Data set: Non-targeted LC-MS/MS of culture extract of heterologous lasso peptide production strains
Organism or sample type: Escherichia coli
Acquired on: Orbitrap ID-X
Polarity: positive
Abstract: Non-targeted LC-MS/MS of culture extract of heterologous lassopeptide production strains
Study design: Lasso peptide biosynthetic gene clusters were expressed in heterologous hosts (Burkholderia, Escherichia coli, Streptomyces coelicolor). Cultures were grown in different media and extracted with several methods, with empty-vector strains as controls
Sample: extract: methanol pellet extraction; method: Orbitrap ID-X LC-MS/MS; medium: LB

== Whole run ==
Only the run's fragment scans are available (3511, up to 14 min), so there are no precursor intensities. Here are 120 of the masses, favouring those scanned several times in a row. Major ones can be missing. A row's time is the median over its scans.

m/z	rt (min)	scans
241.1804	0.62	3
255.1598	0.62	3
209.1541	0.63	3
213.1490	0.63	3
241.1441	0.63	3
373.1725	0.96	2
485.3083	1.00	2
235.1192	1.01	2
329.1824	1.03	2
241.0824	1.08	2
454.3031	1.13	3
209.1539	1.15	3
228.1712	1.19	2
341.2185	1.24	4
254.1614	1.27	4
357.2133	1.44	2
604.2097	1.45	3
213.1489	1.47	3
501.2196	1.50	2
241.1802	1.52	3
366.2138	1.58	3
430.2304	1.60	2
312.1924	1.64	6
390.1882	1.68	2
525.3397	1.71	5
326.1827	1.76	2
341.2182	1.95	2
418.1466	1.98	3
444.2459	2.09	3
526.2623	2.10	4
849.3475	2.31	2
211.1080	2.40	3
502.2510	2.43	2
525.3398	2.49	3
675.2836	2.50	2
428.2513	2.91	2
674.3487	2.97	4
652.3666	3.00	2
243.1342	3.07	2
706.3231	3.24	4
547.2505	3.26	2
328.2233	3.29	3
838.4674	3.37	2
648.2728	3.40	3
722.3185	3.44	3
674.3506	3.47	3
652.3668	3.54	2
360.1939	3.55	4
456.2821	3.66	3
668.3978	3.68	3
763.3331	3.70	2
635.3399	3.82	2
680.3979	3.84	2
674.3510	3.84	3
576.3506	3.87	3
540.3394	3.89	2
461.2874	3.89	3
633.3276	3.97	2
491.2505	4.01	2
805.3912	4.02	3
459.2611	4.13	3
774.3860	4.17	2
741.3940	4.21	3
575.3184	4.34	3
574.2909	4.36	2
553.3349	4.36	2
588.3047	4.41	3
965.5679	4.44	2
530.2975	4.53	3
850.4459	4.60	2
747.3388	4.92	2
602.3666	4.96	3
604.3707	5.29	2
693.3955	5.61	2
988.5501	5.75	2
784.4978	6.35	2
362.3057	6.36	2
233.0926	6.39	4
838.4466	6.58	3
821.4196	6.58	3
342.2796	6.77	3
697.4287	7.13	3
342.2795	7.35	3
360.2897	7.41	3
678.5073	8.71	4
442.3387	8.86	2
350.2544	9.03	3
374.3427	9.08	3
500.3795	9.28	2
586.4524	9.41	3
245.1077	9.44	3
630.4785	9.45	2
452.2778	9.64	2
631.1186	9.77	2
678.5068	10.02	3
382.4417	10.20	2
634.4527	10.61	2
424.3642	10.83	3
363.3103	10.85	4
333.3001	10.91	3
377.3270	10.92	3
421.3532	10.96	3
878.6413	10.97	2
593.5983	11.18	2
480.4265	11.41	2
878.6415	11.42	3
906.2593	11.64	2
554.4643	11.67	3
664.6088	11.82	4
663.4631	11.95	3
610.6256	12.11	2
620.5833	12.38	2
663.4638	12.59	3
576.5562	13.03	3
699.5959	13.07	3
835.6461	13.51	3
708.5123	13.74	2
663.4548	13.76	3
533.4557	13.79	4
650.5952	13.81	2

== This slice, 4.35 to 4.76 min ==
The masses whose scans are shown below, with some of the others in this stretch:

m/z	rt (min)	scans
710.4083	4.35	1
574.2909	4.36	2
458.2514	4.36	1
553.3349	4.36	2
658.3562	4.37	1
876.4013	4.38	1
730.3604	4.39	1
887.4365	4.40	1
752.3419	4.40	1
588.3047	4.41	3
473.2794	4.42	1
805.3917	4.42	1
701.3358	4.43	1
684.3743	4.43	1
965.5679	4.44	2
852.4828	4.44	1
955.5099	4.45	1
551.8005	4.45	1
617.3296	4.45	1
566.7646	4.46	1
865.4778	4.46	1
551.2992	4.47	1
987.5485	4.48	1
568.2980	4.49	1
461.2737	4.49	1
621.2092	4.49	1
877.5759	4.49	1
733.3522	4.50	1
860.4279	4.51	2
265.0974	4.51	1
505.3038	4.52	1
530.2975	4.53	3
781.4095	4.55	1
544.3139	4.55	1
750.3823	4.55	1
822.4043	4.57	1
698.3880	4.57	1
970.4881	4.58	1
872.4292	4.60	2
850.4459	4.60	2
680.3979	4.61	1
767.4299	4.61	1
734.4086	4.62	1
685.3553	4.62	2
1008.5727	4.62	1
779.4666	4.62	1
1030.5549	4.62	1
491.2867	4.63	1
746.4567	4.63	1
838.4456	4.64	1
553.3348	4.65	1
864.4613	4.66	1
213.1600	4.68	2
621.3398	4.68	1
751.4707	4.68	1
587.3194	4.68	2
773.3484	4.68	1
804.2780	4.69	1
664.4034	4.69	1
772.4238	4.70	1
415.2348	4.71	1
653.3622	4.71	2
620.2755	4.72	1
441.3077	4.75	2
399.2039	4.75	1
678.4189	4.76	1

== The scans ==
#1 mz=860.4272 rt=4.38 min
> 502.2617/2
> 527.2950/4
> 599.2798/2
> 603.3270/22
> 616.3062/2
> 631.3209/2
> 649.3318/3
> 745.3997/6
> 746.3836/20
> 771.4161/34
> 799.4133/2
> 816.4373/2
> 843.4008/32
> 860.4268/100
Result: Ion C41H59N9NaO10+, likely [M+Na]+ of C41H59N9O10; structure open. Class: Peptidomimetics.
Ranked candidates for C41H59N9O10 [M+Na]+:
- CCC(C)C(NC(=O)C1CCCN1C(=O)CNC(=O)C1CCCN1C(=O)C(Cc1ccccc1)NC(=O)C1CCCN1)C(=O)N1CCCC1C(=O)NC(CC(N)=O)C(=O)O 0.22
- CC(C)CC(NC(=O)C1CCCN1C(=O)CNC(=O)C1CCCN1C(=O)C(Cc1ccccc1)NC(=O)C1CCCN1)C(=O)N1CCCC1C(=O)NC(CC(N)=O)C(=O)O (in silico) 0.09
- something else 0.69
Assigned peaks:
- 799.4133: C40H56N8NaO8+ (CH3NO2 lost)
- 816.4373: C40H59N9NaO8+ (CO2 lost)
- 843.4008: C41H56N8NaO10+ (NH3 lost)
- 860.4268: C41H59N9NaO10+ precursor

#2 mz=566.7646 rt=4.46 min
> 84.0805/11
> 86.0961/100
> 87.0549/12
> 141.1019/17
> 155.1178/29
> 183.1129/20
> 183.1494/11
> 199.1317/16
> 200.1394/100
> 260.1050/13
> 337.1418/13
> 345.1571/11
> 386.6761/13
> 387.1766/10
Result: Low-mass fragments fit 155.1178 C8H15N2O+, 141.1019 C7H13N2O+, 87.0549 C3H7N2O+, 86.0961 C5H12N+, 84.0805 C5H10N+. No confident formula. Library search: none.

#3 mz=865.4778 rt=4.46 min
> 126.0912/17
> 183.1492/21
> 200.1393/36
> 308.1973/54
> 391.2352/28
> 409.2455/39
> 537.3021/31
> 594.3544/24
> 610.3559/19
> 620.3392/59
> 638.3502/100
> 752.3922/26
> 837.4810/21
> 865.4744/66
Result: Losses from the precursor: CO to 837.4810. Low-mass fragments fit 126.0912 C7H12NO+. No confident formula. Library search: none.

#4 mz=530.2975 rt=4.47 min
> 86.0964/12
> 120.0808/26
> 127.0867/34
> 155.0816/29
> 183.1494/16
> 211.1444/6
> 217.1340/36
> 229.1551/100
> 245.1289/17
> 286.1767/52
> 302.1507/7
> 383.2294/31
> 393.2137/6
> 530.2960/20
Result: Ion C27H40N5O6+, likely [M+H]+ of C27H39N5O6; structure open. Class: Polypeptides.
Assigned peaks:
- 86.0964: C5H12N+
- 120.0808: C8H10N+
- 127.0867: C6H11N2O+
- 155.0816: C7H11N2O2+
- 183.1494: C10H19N2O+
- 211.1444: C11H19N2O2+
- 217.1340: C13H17N2O+
- 229.1551: C11H21N2O3+
- 245.1289: C14H17N2O2+
- 286.1767: C13H24N3O4+
- 302.1507: C16H20N3O3+
- 383.2294: C18H31N4O5+
- 393.2137: C19H29N4O5+
- 530.2960: C27H40N5O6+ precursor

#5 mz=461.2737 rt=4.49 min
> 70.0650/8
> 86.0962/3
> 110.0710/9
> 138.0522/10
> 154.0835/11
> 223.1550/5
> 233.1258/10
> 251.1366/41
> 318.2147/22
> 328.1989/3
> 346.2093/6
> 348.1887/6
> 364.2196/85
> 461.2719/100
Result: Ion C22H38N4NaO5+, likely [M+Na]+ of C22H38N4O5; structure open. Class: Polypeptides.
Assigned peaks:
- 70.0650: C4H8N+
- 110.0710: C5H8N3+
- 138.0522: C5H9NNaO2+
- 154.0835: C6H13NNaO2+
- 223.1550: C11H19N4O+
- 233.1258: C11H18N2NaO2+
- 251.1366: C11H20N2NaO3+
- 318.2147: C16H29N3NaO2+
- 346.2093: C17H29N3NaO3+
- 348.1887: C16H27N3NaO4+
- 364.2196: C17H31N3NaO4+ (C5H7NO lost)
- 461.2719: C22H38N4NaO5+ precursor

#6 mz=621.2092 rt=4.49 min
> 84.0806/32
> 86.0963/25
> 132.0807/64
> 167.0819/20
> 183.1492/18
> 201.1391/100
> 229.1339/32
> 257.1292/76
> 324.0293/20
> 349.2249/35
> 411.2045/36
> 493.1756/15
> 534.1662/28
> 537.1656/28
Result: Low-mass fragments fit 167.0819 C8H11N2O2+, 132.0807 C9H10N+, 86.0963 C5H12N+, 84.0806 C5H10N+. Tentative formulas, best first: C32H33N2O11+, score 0.23. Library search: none.

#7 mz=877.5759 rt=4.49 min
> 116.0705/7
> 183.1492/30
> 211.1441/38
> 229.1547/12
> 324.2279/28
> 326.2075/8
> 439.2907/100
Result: Comes out with scan 5, and the two masses fit one molecule, C22H38N4O5, as [M+Na]+ there and [2M+H]+ here. So this ion is probably C44H77N8O10+.
Assigned peaks:
- 116.0705: C5H10NO2+
- 183.1492: C10H19N2O+
- 211.1441: C11H19N2O2+
- 229.1547: C11H21N2O3+
- 324.2279: C17H30N3O3+

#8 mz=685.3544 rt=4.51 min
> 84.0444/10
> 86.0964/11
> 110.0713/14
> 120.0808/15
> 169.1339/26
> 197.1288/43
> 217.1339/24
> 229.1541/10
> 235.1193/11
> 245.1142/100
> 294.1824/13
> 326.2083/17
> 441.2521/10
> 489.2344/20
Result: Ion C34H49N6O9+, likely [M+H]+ of C34H48N6O9; structure open.
Assigned peaks:
- 84.0444: C4H6NO+
- 86.0964: C5H12N+
- 110.0713: C5H8N3+
- 120.0808: C8H10N+
- 169.1339: C9H17N2O+
- 197.1288: C10H17N2O2+
- 217.1339: C13H17N2O+
- 229.1541: C11H21N2O3+
- 235.1193: C11H15N4O2+
- 245.1142: C11H13N6O+
- 294.1824: C17H26O4+•
- 489.2344: C24H33N4O7+

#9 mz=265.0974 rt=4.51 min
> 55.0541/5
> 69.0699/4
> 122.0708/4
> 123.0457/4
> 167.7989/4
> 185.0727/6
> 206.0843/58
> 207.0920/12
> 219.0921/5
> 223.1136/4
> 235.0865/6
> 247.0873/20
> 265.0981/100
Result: [M+H]+ of C16H12N2O2, probably Perlolyrine, OCc1ccc(-c2nccc3c2[nH]c2ccccc23)o1.
Ranked candidates for C16H12N2O2 [M+H]+:
- Perlolyrine, OCc1ccc(-c2nccc3c2[nH]c2ccccc23)o1 0.72
- something else 0.28
Assigned peaks:
- 55.0541: C4H7+
- 206.0843: C14H10N2+•
- 207.0920: C14H11N2+ (C2H2O2 lost)
- 219.0921: C15H11N2+ (CH2O2 lost)
- 235.0865: C15H11N2O+ (CH2O lost)
- 247.0873: C16H11N2O+ (H2O lost)
- 265.0981: C16H13N2O2+ precursor

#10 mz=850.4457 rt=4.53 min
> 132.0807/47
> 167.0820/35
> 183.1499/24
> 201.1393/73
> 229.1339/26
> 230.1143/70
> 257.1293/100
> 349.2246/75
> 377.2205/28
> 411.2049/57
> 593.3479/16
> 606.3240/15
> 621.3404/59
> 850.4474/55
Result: Tentative composition C42H60N9O10+.
Assigned peaks:
- 132.0807: C9H10N+
- 167.0820: C8H11N2O2+
- 183.1499: C10H19N2O+
- 201.1393: C13H17N2+
- 229.1339: C14H17N2O+
- 257.1293: C15H17N2O2+
- 377.2205: C20H25N8+
- 606.3240: C28H44N7O8+
- 850.4474: C42H60N9O10+ precursor

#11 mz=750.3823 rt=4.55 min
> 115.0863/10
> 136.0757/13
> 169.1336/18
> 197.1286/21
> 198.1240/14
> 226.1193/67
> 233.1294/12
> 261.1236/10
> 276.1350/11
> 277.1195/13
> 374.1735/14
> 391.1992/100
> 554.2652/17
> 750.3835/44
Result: Ion C38H52N7O9+, likely [M+H]+ of C38H51N7O9; structure open. Class: Carboxylic acids and derivatives.
Assigned peaks:
- 115.0863: C5H11N2O+
- 136.0757: C8H10NO+
- 169.1336: C9H17N2O+
- 197.1286: C10H17N2O2+
- 198.1240: C9H16N3O2+
- 226.1193: C10H16N3O3+
- 261.1236: C14H17N2O3+
- 276.1350: C14H18N3O3+
- 277.1195: C15H13N6+
- 554.2652: C33H36N3O5+
- 750.3835: C38H52N7O9+ precursor

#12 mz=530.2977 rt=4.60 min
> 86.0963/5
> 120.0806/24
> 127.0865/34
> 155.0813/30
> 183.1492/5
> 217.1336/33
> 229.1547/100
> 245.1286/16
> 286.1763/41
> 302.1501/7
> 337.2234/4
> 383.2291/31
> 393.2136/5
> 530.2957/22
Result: Ion C27H40N5O6+, likely [M+H]+ of C27H39N5O6; structure open. Class: Polypeptides.
Assigned peaks:
- 86.0963: C5H12N+
- 120.0806: C8H10N+
- 127.0865: C6H11N2O+
- 155.0813: C7H11N2O2+
- 183.1492: C10H19N2O+
- 217.1336: C13H17N2O+
- 229.1547: C11H21N2O3+
- 245.1286: C14H17N2O2+
- 286.1763: C13H24N3O4+
- 302.1501: C16H20N3O3+
- 383.2291: C18H31N4O5+
- 393.2136: C19H29N4O5+
- 530.2957: C27H40N5O6+ precursor

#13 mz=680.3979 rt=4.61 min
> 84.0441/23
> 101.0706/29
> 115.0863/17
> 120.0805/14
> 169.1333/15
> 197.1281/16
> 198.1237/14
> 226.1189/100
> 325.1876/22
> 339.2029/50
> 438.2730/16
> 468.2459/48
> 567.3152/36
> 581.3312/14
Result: Ion C32H54N7O9+, likely [M+H]+ of C32H53N7O9; structure open.
Assigned peaks:
- 84.0441: C4H6NO+
- 101.0706: C4H9N2O+
- 115.0863: C5H11N2O+
- 120.0805: C8H10N+
- 169.1333: C9H17N2O+
- 197.1281: C10H17N2O2+
- 198.1237: C9H16N3O2+
- 226.1189: C10H16N3O3+
- 325.1876: C15H25N4O4+
- 339.2029: C16H27N4O4+
- 468.2459: C21H34N5O7+

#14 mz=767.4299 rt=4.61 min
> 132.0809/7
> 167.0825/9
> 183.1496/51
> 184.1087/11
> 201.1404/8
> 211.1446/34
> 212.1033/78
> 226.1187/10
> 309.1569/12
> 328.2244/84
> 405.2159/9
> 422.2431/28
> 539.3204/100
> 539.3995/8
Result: Ion C35H59N8O11+, likely [M+H]+ of C35H58N8O11; structure open.
Assigned peaks:
- 132.0809: C9H10N+
- 183.1496: C10H19N2O+
- 184.1087: C8H14N3O2+
- 211.1446: C11H19N2O2+
- 212.1033: C9H14N3O3+
- 226.1187: C10H16N3O3+
- 328.2244: C17H26N7+
- 422.2431: C25H32N3O3+

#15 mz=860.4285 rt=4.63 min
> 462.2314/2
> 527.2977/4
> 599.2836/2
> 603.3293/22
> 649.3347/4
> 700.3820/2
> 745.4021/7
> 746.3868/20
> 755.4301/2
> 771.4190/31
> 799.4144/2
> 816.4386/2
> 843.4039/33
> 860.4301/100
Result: Ion C41H59N9NaO10+, likely [M+Na]+ of C41H59N9O10; structure open. Class: Peptidomimetics.
Ranked candidates for C41H59N9O10 [M+Na]+:
- CCC(C)C(NC(=O)C1CCCN1C(=O)CNC(=O)C1CCCN1C(=O)C(Cc1ccccc1)NC(=O)C1CCCN1)C(=O)N1CCCC1C(=O)NC(CC(N)=O)C(=O)O 0.22
- CC(C)CC(NC(=O)C1CCCN1C(=O)CNC(=O)C1CCCN1C(=O)C(Cc1ccccc1)NC(=O)C1CCCN1)C(=O)N1CCCC1C(=O)NC(CC(N)=O)C(=O)O (in silico) 0.09
- something else 0.69
Assigned peaks:
- 816.4386: C40H59N9NaO8+ (CO2 lost)
- 843.4039: C41H56N8NaO10+ (NH3 lost)
- 860.4301: C41H59N9NaO10+ precursor

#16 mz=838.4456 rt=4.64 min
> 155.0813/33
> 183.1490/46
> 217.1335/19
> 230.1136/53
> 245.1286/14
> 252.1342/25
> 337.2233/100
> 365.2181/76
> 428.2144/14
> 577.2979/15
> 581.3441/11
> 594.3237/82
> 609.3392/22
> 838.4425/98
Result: Ion C41H60N9O10+, likely [M+H]+ of C41H59N9O10; structure open. Class: Peptidomimetics.
Ranked candidates for C41H59N9O10 [M+H]+:
- CCC(C)C(NC(=O)C1CCCN1C(=O)CNC(=O)C1CCCN1C(=O)C(Cc1ccccc1)NC(=O)C1CCCN1)C(=O)N1CCCC1C(=O)NC(CC(N)=O)C(=O)O 0.52
- CC(C)CC(NC(=O)C1CCCN1C(=O)CNC(=O)C1CCCN1C(=O)C(Cc1ccccc1)NC(=O)C1CCCN1)C(=O)N1CCCC1C(=O)NC(CC(N)=O)C(=O)O (in silico) 0.05
- something else 0.43
Assigned peaks:
- 155.0813: C7H11N2O2+
- 183.1490: C10H19N2O+
- 217.1335: C13H17N2O+
- 230.1136: C9H16N3O4+
- 245.1286: C14H17N2O2+
- 252.1342: C12H18N3O3+
- 577.2979: C27H41N6O8+
- 838.4425: C41H60N9O10+ precursor

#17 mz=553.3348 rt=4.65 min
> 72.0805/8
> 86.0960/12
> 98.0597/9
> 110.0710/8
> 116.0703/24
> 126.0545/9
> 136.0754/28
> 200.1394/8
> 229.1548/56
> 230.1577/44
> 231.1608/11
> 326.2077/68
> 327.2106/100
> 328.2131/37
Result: Tentatively CCC(C)C(NC(=O)C(N)CC(N)=O)C(=O)N1CCCC1C(=O)N1CCCC1C(=O)NC(CC(C)C)C(=O)O or a related isomer (C26H44N6O7, [M+H]+). Class: Polypeptides. A better scan would help confirm this.
Ranked candidates for C26H44N6O7 [M+H]+:
- CCC(C)C(NC(=O)C(N)CC(N)=O)C(=O)N1CCCC1C(=O)N1CCCC1C(=O)NC(CC(C)C)C(=O)O 0.28
- CCC(C)C(NC(=O)C1CCCN1C(=O)C1CCCN1C(=O)C(NC(=O)C(N)CC(N)=O)C(C)CC)C(=O)O (in silico) 0.08
- something else 0.64
Assigned peaks:
- 72.0805: C4H10N+
- 86.0960: C5H12N+
- 98.0597: C5H8NO+
- 110.0710: C5H8N3+
- 116.0703: C5H10NO2+
- 126.0545: C6H8NO2+
- 136.0754: C8H10NO+
- 200.1394: C9H18N3O2+
- 229.1548: C11H21N2O3+
- 326.2077: C16H28N3O4+

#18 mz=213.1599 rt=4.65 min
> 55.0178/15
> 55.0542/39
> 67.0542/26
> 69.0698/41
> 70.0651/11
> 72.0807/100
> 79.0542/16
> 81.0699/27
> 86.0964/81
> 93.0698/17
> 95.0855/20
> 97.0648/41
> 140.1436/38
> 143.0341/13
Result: Ion C11H21N2O2+, likely [M+H]+ of C11H20N2O2; structure open. Class: Carboxylic acids and derivatives.
Assigned peaks:
- 55.0178: C3H3O+
- 55.0542: C4H7+
- 67.0542: C5H7+
- 69.0698: C5H9+
- 70.0651: C4H8N+
- 72.0807: C4H10N+
- 79.0542: C6H7+
- 81.0699: C6H9+
- 86.0964: C5H12N+
- 93.0698: C7H9+
- 95.0855: C7H11+
- 97.0648: C6H9O+
- 140.1436: C9H18N+ (C2H3NO2 lost)

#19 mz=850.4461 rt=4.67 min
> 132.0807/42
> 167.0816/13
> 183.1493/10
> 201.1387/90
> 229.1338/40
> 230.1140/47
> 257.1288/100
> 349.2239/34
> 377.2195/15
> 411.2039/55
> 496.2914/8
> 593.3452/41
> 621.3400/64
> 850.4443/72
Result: Tentative composition C42H60N9O10+.
Assigned peaks:
- 132.0807: C9H10N+
- 167.0816: C8H11N2O2+
- 183.1493: C10H19N2O+
- 201.1387: C13H17N2+
- 229.1338: C14H17N2O+
- 257.1288: C15H17N2O2+
- 349.2239: C18H29N4O3+
- 850.4443: C42H60N9O10+ precursor

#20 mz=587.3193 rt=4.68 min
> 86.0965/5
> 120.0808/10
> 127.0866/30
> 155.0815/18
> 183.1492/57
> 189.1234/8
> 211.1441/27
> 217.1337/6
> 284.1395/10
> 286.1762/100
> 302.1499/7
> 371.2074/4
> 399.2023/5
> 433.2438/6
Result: Ion C29H43N6O7+, likely [M+H]+ of C29H42N6O7; structure open.
Ranked candidates for C29H42N6O7 [M+H]+:
- CC(C)CC(NC(=O)C1CCCN1C(=O)C(Cc1ccccc1)NC(=O)C1CCCN1C(=O)CN)C(=O)NCC(=O)O (in silico) 0.13
- CCC(C)C(NC(=O)C1CCCN1C(=O)C(Cc1ccccc1)NC(=O)C1CCCN1C(=O)CN)C(=O)NCC(=O)O (in silico) 0.06
- something else 0.81
Assigned peaks:
- 86.0965: C5H12N+
- 120.0808: C8H10N+
- 127.0866: C6H11N2O+
- 155.0815: C7H11N2O2+
- 183.1492: C10H19N2O+
- 189.1234: C8H17N2O3+
- 211.1441: C11H19N2O2+
- 217.1337: C13H17N2O+
- 284.1395: C16H18N3O2+
- 286.1762: C13H24N3O4+
- 302.1499: C16H20N3O3+
- 399.2023: C21H27N4O4+
- 433.2438: C22H33N4O5+

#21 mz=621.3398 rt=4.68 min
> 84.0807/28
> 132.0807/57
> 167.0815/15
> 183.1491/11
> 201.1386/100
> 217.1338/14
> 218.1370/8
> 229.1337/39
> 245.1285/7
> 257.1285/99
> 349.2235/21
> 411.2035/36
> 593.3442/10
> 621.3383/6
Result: Ion C33H45N6O6+, likely [M+H]+ of C33H44N6O6; structure open. Class: Carboxylic acids and derivatives.
Assigned peaks:
- 84.0807: C5H10N+
- 132.0807: C9H10N+
- 167.0815: C8H11N2O2+
- 183.1491: C10H19N2O+
- 201.1386: C13H17N2+
- 217.1338: C13H17N2O+
- 229.1337: C14H17N2O+
- 245.1285: C14H17N2O2+
- 257.1285: C15H17N2O2+
- 349.2235: C18H29N4O3+
- 411.2035: C22H27N4O4+
- 593.3442: C32H45N6O5+ (CO lost)
- 621.3383: C33H45N6O6+ precursor

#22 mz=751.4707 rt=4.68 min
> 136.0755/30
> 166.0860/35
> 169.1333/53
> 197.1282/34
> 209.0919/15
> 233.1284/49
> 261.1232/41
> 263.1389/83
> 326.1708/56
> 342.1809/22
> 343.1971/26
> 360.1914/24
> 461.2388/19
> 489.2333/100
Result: Low-mass fragments fit 169.1333 C9H17N2O+, 136.0755 C8H10NO+. Tentative formulas, best first: C35H67N4O13+, score 0.08. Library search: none.

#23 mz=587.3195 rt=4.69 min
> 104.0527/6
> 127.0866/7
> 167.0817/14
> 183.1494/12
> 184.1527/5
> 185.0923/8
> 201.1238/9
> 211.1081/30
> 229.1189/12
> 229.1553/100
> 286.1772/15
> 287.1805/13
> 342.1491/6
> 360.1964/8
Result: Tentative composition C29H43N6O7+. This ion alone may not settle the call.
Assigned peaks:
- 127.0866: C6H11N2O+
- 167.0817: C8H11N2O2+
- 183.1494: C10H19N2O+
- 185.0923: C8H13N2O3+
- 201.1238: C9H17N2O3+
- 211.1081: C10H15N2O3+
- 229.1553: C11H21N2O3+
- 287.1805: C22H23+
- 360.1964: C24H26NO2+

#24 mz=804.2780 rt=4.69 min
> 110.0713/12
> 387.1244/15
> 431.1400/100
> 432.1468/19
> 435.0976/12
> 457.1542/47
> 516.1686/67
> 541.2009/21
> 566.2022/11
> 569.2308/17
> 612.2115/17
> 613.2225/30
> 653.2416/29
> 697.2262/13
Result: Low-mass fragments fit 110.0713 C5H8N3+. No confident formula. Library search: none.

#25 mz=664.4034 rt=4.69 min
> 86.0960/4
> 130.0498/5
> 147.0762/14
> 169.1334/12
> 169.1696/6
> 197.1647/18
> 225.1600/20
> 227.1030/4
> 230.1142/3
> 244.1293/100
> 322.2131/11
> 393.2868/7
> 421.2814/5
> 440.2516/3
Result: Ion C32H54N7O8+, likely [M+H]+ of C32H53N7O8; structure open. Class: Carboxylic acids and derivatives.
Assigned peaks:
- 86.0960: C5H12N+
- 130.0498: C5H8NO3+
- 147.0762: C5H11N2O3+
- 169.1334: C9H17N2O+
- 169.1696: C10H21N2+
- 197.1647: C11H21N2O+
- 225.1600: C12H21N2O2+
- 244.1293: C10H18N3O4+
- 322.2131: C17H28N3O3+
- 393.2868: C21H37N4O3+
- 421.2814: C22H37N4O4+

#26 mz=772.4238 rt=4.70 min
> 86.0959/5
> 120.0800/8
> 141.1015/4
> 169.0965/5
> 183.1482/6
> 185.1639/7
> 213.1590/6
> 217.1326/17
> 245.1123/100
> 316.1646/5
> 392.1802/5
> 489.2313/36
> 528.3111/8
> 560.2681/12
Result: Ion C38H58N7O10+, likely [M+H]+ of C38H57N7O10; structure open.
Assigned peaks:
- 86.0959: C5H12N+
- 120.0800: C8H10N+
- 141.1015: C7H13N2O+
- 169.0965: C8H13N2O2+
- 183.1482: C10H19N2O+
- 185.1639: C10H21N2O+
- 213.1590: C11H21N2O2+
- 217.1326: C13H17N2O+
- 245.1123: C10H17N2O5+
- 316.1646: C17H22N3O3+
- 528.3111: C34H42NO4+
- 560.2681: C22H38N7O10+

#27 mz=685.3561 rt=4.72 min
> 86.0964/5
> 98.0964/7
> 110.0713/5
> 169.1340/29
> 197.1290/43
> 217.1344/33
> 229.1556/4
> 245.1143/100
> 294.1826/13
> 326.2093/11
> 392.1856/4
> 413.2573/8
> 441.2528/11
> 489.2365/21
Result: Ion C34H49N6O9+, likely [M+H]+ of C34H48N6O9; structure open.
Assigned peaks:
- 86.0964: C5H12N+
- 98.0964: C6H12N+
- 110.0713: C5H8N3+
- 169.1340: C9H17N2O+
- 197.1290: C10H17N2O2+
- 245.1143: C11H13N6O+
- 392.1856: C24H26NO4+
- 441.2528: C29H33N2O2+

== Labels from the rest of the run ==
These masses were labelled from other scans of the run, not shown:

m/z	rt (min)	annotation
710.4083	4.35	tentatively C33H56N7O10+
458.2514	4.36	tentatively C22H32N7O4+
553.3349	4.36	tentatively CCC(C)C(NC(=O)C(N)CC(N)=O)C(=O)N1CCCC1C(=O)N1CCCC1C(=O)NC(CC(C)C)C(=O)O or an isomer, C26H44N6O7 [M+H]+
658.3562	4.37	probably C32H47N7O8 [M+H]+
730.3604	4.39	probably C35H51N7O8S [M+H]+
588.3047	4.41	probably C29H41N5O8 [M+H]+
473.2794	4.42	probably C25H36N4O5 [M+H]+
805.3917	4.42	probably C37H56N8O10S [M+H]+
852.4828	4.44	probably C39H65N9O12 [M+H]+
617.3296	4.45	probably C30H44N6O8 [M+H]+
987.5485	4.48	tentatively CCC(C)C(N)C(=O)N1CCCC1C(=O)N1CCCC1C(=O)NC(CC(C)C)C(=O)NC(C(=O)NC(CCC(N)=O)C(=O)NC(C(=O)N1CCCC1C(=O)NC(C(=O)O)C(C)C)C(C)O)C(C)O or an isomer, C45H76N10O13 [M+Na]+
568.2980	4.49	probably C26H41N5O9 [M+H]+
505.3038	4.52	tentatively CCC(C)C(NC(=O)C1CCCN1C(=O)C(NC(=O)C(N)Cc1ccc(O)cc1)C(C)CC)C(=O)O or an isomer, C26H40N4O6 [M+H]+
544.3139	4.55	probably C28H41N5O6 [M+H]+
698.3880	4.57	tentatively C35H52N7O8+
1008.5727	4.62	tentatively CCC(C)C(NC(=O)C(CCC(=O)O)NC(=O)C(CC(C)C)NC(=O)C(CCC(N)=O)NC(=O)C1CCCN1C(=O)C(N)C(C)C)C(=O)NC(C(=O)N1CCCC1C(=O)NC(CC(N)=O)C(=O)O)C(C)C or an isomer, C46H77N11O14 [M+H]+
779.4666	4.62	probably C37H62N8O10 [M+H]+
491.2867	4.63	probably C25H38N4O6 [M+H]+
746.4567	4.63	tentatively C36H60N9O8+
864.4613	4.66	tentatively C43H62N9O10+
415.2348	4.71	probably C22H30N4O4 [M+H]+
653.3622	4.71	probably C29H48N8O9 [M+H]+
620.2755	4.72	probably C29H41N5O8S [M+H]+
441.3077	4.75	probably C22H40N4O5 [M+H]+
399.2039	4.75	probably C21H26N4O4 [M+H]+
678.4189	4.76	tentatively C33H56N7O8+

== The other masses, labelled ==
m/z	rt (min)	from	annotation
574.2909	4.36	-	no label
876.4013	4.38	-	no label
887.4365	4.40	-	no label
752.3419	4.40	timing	probably [M+Na]+ of the molecule that gives 730.3604 (C35H51N7O8S)
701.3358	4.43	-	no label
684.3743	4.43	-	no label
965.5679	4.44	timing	probably [M+H]+ of the molecule that gives 987.5485 (C45H76N10O13)
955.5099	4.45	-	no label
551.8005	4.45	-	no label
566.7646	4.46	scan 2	no label
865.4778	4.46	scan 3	no label
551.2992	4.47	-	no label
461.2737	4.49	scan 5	probably C22H38N4O5 [M+Na]+
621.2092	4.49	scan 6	no label
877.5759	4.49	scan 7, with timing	probably [2M+H]+ of the molecule that gives 461.2737 (C22H38N4O5)
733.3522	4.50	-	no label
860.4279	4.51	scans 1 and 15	probably C41H59N9O10 [M+Na]+
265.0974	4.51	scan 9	likely Perlolyrine, C16H12N2O2 [M+H]+
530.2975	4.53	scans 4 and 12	probably C27H39N5O6 [M+H]+
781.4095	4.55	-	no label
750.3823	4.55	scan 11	probably C38H51N7O9 [M+H]+
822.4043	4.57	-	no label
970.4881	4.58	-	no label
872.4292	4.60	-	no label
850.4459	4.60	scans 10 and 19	tentatively C42H60N9O10+
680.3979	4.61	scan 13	probably C32H53N7O9 [M+H]+
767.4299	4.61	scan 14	probably C35H58N8O11 [M+H]+
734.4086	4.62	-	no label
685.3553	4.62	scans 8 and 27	probably C34H48N6O9 [M+H]+
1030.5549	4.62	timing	probably [M+Na]+ of the molecule that gives 1008.5727 (C46H77N11O14)
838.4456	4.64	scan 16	probably C41H59N9O10 [M+H]+
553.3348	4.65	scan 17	tentatively CCC(C)C(NC(=O)C(N)CC(N)=O)C(=O)N1CCCC1C(=O)N1CCCC1C(=O)NC(CC(C)C)C(=O)O or an isomer, C26H44N6O7 [M+H]+
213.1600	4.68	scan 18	probably C11H20N2O2 [M+H]+
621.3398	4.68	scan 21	probably C33H44N6O6 [M+H]+
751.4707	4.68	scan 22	no label
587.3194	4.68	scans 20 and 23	probably C29H42N6O7 [M+H]+
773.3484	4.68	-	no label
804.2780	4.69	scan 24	no label
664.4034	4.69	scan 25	probably C32H53N7O8 [M+H]+
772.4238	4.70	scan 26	probably C38H57N7O10 [M+H]+

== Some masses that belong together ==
- At 4.39 min, 2 masses probably come from one molecule, C35H51N7O8S: 730.3604 [M+H]+ and 752.3419 [M+Na]+.
- At 4.48 min, 2 masses probably come from one molecule, tentatively CCC(C)C(N)C(=O)N1CCCC1C(=O)N1CCCC1C(=O)NC(CC(C)C)C(=O)NC(C(=O)NC(CCC(N)=O)C(=O)NC(C(=O)N1CCCC1C(=O)NC(C(=O)O)C(C)C)C(C)O)C(C)O or an isomer (C45H76N10O13): 987.5485 [M+Na]+ and 965.5679 [M+H]+.
- At 4.49 min, 2 masses probably come from one molecule, C22H38N4O5: 461.2737 [M+Na]+ and 877.5759 [2M+H]+.
- At 4.62 min, 2 masses probably come from one molecule, tentatively CCC(C)C(NC(=O)C(CCC(=O)O)NC(=O)C(CC(C)C)NC(=O)C(CCC(N)=O)NC(=O)C1CCCN1C(=O)C(N)C(C)C)C(=O)NC(C(=O)N1CCCC1C(=O)NC(CC(N)=O)C(=O)O)C(C)C or an isomer (C46H77N11O14): 1008.5727 [M+H]+ and 1030.5549 [M+Na]+.